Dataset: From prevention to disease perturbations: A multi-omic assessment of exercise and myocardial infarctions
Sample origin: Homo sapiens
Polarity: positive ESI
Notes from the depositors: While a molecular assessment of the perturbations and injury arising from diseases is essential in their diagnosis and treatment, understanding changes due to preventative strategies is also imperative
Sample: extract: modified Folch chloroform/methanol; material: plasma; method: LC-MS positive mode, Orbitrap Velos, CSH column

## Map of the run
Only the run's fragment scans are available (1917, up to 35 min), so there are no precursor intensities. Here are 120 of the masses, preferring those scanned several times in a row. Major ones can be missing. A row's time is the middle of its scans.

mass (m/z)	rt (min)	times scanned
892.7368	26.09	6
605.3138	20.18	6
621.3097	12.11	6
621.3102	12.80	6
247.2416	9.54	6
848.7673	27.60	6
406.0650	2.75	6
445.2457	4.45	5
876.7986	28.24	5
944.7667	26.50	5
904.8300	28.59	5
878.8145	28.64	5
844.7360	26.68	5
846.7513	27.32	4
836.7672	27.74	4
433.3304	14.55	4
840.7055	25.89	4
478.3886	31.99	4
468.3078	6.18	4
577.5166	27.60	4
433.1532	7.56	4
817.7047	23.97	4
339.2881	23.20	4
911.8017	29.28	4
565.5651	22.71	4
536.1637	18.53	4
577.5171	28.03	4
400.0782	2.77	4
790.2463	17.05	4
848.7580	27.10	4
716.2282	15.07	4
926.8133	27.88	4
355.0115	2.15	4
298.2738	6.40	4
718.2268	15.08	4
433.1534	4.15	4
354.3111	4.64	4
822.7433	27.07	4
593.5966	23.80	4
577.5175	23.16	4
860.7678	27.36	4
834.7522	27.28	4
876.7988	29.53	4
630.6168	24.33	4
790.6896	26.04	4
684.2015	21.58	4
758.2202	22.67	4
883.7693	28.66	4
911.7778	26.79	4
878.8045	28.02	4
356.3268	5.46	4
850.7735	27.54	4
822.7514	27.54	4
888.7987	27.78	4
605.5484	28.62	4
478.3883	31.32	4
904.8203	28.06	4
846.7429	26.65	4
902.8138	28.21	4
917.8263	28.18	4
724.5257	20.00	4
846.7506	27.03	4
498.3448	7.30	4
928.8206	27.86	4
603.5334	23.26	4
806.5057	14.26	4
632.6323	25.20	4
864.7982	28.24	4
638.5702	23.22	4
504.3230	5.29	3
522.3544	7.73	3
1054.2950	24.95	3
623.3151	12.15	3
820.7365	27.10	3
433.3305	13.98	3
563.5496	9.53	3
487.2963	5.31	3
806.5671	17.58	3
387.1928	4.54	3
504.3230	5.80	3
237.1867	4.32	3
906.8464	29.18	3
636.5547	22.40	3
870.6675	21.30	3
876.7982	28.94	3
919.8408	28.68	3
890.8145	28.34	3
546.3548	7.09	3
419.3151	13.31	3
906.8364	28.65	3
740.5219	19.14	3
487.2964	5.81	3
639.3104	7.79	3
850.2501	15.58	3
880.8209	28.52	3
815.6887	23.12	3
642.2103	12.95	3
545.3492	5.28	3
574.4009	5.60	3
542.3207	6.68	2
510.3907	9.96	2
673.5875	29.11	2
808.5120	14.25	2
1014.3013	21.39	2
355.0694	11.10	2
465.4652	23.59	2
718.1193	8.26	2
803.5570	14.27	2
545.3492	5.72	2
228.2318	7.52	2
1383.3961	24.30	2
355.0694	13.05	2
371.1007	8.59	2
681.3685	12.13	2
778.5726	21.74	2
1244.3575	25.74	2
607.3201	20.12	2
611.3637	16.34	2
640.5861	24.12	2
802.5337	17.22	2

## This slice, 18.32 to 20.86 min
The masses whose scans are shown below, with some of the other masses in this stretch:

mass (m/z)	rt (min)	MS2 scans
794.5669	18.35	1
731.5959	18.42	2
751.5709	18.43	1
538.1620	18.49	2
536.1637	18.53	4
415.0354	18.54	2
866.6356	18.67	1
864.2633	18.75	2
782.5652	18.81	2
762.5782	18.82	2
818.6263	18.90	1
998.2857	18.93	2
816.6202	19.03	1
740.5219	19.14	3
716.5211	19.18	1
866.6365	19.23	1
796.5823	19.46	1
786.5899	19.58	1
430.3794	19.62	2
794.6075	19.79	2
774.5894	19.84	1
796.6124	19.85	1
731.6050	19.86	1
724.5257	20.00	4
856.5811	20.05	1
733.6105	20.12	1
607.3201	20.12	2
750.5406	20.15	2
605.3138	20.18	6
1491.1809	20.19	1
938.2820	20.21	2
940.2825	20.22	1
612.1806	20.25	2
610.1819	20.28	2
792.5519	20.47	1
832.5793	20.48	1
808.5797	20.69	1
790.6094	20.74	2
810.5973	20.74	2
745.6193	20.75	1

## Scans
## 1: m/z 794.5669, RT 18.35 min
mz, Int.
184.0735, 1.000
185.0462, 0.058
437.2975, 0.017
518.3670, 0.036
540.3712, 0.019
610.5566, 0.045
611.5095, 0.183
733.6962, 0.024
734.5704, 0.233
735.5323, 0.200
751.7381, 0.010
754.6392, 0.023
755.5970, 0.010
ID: Ion formula C45H81NO8P+; adduct and structure open. Estimated probability 1.00. Likely class: Glycerophospholipids.
Assigned peaks:
  184.0735 C5H15NO4P+
  610.5566 C41H72NO2+
  735.5323 C43H76O7P+ (loss of C2H5NO)

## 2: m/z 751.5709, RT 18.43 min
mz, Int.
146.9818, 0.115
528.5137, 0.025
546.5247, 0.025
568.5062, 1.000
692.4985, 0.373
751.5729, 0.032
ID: [M+Na]+ of SM 36:2;O2, C41H81N2O6P. Estimated probability 1.00.
Assigned peaks:
  146.9818 C2H5NaO4P+
  692.4985 C38H72NNaO6P+ (loss of C3H9N)
  751.5729 C41H81N2NaO6P+ precursor

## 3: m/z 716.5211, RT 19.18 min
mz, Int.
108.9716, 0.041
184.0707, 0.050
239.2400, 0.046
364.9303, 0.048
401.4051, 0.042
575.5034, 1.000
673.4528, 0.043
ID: Fragments are those of a phosphatidylethanolamine. Mass fits PE 34:2, C39H74NO8P, as [M+H]+.
Assigned peaks:
  575.5034 C37H67O4+

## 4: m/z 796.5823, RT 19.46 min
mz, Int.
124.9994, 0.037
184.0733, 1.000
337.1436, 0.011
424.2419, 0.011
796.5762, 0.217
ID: Likely formula C45H82NO8P ([M+H]+, ion C45H83NO8P+). Estimated probability 0.97.
Assigned peaks:
  184.0733 C5H15NO4P+
  796.5762 C45H83NO8P+ precursor

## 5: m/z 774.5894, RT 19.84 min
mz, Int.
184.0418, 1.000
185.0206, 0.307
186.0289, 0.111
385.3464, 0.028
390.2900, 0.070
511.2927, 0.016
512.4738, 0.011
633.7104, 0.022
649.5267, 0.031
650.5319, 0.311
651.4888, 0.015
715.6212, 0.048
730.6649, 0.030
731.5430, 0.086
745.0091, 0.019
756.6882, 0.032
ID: Tentative composition C46H80NO8+. This scan alone may not settle the call. Some main peaks are unassigned, so the spectrum may be mixed.

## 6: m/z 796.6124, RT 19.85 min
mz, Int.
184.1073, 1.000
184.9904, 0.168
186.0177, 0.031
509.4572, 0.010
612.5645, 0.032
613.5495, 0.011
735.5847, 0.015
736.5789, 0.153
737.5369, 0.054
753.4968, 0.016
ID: Tentative composition C46H85NO7P+. The selected precursor is its M+2 isotope peak.

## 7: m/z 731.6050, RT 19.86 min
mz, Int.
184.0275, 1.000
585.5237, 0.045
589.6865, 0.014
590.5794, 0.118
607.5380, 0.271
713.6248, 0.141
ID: Ion formula C41H84N2O6P+; adduct and structure open. This scan alone may not settle the call.

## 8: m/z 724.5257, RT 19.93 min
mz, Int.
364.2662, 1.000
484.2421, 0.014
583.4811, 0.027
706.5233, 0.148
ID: Tentative composition C41H75NO7P+. This scan alone may not settle the call.

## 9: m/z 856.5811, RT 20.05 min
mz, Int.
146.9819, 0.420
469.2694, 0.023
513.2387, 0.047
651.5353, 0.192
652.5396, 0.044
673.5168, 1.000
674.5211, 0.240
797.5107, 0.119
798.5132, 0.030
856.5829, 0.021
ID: Tentatively the lipid PC 40:6 (C48H84NO8P, [M+Na]+). Estimated probability 0.61.
Assigned peaks:
  146.9819 C2H5NaO4P+
  513.2387 C27H39NaO6P+
  797.5107 C45H75NaO8P+ (loss of C3H9N)
  856.5829 C48H84NNaO8P+ precursor

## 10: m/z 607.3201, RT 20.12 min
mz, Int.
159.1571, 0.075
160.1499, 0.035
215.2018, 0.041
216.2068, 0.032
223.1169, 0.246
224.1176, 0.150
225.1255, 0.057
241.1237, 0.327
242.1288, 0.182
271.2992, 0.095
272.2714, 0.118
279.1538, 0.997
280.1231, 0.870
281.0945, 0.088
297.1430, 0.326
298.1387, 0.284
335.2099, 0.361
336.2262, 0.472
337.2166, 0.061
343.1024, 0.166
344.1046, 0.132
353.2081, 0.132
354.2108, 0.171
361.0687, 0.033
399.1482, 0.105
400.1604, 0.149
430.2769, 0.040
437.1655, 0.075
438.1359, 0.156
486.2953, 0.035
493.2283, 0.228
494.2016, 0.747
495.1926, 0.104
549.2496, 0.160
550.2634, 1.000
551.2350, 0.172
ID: Tentative composition C33H51O6P2+. The selected precursor is its M+2 isotope peak.

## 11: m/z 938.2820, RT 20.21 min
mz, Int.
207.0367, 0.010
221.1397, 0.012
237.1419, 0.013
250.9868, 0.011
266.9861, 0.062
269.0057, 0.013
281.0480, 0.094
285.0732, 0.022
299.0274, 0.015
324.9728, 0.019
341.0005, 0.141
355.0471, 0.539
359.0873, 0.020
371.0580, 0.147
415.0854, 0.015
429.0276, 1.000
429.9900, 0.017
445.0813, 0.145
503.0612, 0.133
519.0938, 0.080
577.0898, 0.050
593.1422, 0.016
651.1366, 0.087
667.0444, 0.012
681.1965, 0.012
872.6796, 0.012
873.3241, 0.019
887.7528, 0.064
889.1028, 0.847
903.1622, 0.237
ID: Reads as siloxane background ion. This scan alone may not settle the call. Estimated probability 0.93.

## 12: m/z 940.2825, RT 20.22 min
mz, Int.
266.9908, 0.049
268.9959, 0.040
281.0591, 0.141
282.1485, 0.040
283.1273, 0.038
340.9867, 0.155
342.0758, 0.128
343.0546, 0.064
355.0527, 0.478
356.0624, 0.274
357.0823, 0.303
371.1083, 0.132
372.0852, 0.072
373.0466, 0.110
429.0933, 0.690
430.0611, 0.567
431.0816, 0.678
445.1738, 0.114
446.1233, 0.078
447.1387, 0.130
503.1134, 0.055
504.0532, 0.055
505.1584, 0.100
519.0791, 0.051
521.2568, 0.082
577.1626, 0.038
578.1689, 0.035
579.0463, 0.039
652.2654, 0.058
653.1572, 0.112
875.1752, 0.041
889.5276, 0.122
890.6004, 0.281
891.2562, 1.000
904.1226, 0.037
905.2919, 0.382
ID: Reads as siloxane background ion. This scan alone may not settle the call. Estimated probability 0.93.

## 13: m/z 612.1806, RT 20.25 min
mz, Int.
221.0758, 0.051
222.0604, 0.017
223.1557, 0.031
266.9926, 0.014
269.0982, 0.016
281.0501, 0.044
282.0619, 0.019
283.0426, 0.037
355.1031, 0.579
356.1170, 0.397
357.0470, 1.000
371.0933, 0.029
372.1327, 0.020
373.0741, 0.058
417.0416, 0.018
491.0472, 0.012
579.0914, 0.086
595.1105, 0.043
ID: Formula candidates: C29H30N3O12+, score 0.13.

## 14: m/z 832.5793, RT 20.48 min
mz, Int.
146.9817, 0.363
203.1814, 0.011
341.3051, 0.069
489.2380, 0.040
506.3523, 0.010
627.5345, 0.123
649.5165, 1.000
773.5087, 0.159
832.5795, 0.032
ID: Tentatively the lipid PC 38:4 (C46H84NO8P, [M+Na]+). Estimated probability 0.50.
Assigned peaks:
  146.9817 C2H5NaO4P+
  341.3051 C21H41O3+
  489.2380 C25H39NaO6P+
  773.5087 C43H75NaO8P+ (loss of C3H9N)
  832.5795 C46H84NNaO8P+ precursor

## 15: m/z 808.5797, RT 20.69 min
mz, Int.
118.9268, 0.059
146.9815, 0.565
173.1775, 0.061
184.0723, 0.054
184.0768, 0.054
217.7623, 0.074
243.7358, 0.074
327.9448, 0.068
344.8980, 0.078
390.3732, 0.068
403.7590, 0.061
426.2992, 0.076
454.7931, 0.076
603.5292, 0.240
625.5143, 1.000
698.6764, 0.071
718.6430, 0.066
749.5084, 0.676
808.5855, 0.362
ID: Tentative composition C44H84NNaO8P+. Estimated probability 0.64.
Assigned peaks:
  146.9815 C2H5NaO4P+
  390.3732 C26H48NO+
  749.5084 C41H75NaO8P+ (loss of C3H9N)
  808.5855 C44H84NNaO8P+ precursor

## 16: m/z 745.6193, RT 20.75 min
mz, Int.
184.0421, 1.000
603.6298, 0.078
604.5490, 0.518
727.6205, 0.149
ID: Tentative composition C42H86N2O6P+. This scan alone may not settle the call.

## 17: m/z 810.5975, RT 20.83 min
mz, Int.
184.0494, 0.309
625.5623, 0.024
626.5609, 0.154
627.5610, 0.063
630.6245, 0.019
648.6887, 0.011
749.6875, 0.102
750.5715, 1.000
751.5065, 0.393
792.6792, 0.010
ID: Tentative composition C46H85NO8P+. This scan alone may not settle the call. Some main peaks are unassigned, so the spectrum may be mixed.

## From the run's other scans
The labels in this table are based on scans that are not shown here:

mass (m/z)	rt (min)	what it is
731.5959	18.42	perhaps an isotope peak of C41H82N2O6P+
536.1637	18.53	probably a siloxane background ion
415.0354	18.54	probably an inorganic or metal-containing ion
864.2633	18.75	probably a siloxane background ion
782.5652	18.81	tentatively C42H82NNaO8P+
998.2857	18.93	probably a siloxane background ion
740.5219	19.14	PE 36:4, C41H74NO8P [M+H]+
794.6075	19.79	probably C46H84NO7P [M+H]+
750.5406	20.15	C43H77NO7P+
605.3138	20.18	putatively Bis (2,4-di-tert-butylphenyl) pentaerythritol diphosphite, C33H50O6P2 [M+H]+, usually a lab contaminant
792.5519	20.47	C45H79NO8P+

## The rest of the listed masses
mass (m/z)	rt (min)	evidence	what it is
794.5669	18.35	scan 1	C45H81NO8P+
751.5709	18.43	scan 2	SM 36:2;O2, C41H81N2O6P [M+Na]+
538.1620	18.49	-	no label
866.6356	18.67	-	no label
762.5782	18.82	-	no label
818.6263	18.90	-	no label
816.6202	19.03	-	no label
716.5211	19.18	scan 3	PE 34:2, C39H74NO8P [M+H]+
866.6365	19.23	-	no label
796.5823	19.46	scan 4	probably C45H82NO8P [M+H]+
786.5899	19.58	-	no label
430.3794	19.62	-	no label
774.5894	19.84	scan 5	tentatively C46H80NO8+ (the spectrum may be mixed)
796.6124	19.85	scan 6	perhaps an isotope peak of C46H85NO7P+
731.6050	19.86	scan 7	probably C41H84N2O6P+
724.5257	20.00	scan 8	tentatively C41H75NO7P+
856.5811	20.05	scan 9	tentatively PC 40:6, C48H84NO8P [M+Na]+
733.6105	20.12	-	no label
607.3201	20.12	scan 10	perhaps an isotope peak of C33H51O6P2+
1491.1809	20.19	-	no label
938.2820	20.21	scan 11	probably a siloxane background ion
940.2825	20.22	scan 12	probably a siloxane background ion
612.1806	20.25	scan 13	no label
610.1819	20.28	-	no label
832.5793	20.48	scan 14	tentatively PC 38:4, C46H84NO8P [M+Na]+
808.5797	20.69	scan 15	tentatively C44H84NNaO8P+
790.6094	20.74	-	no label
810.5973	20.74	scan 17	tentatively C46H85NO8P+ (the spectrum may be mixed)
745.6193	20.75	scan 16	tentatively C42H86N2O6P+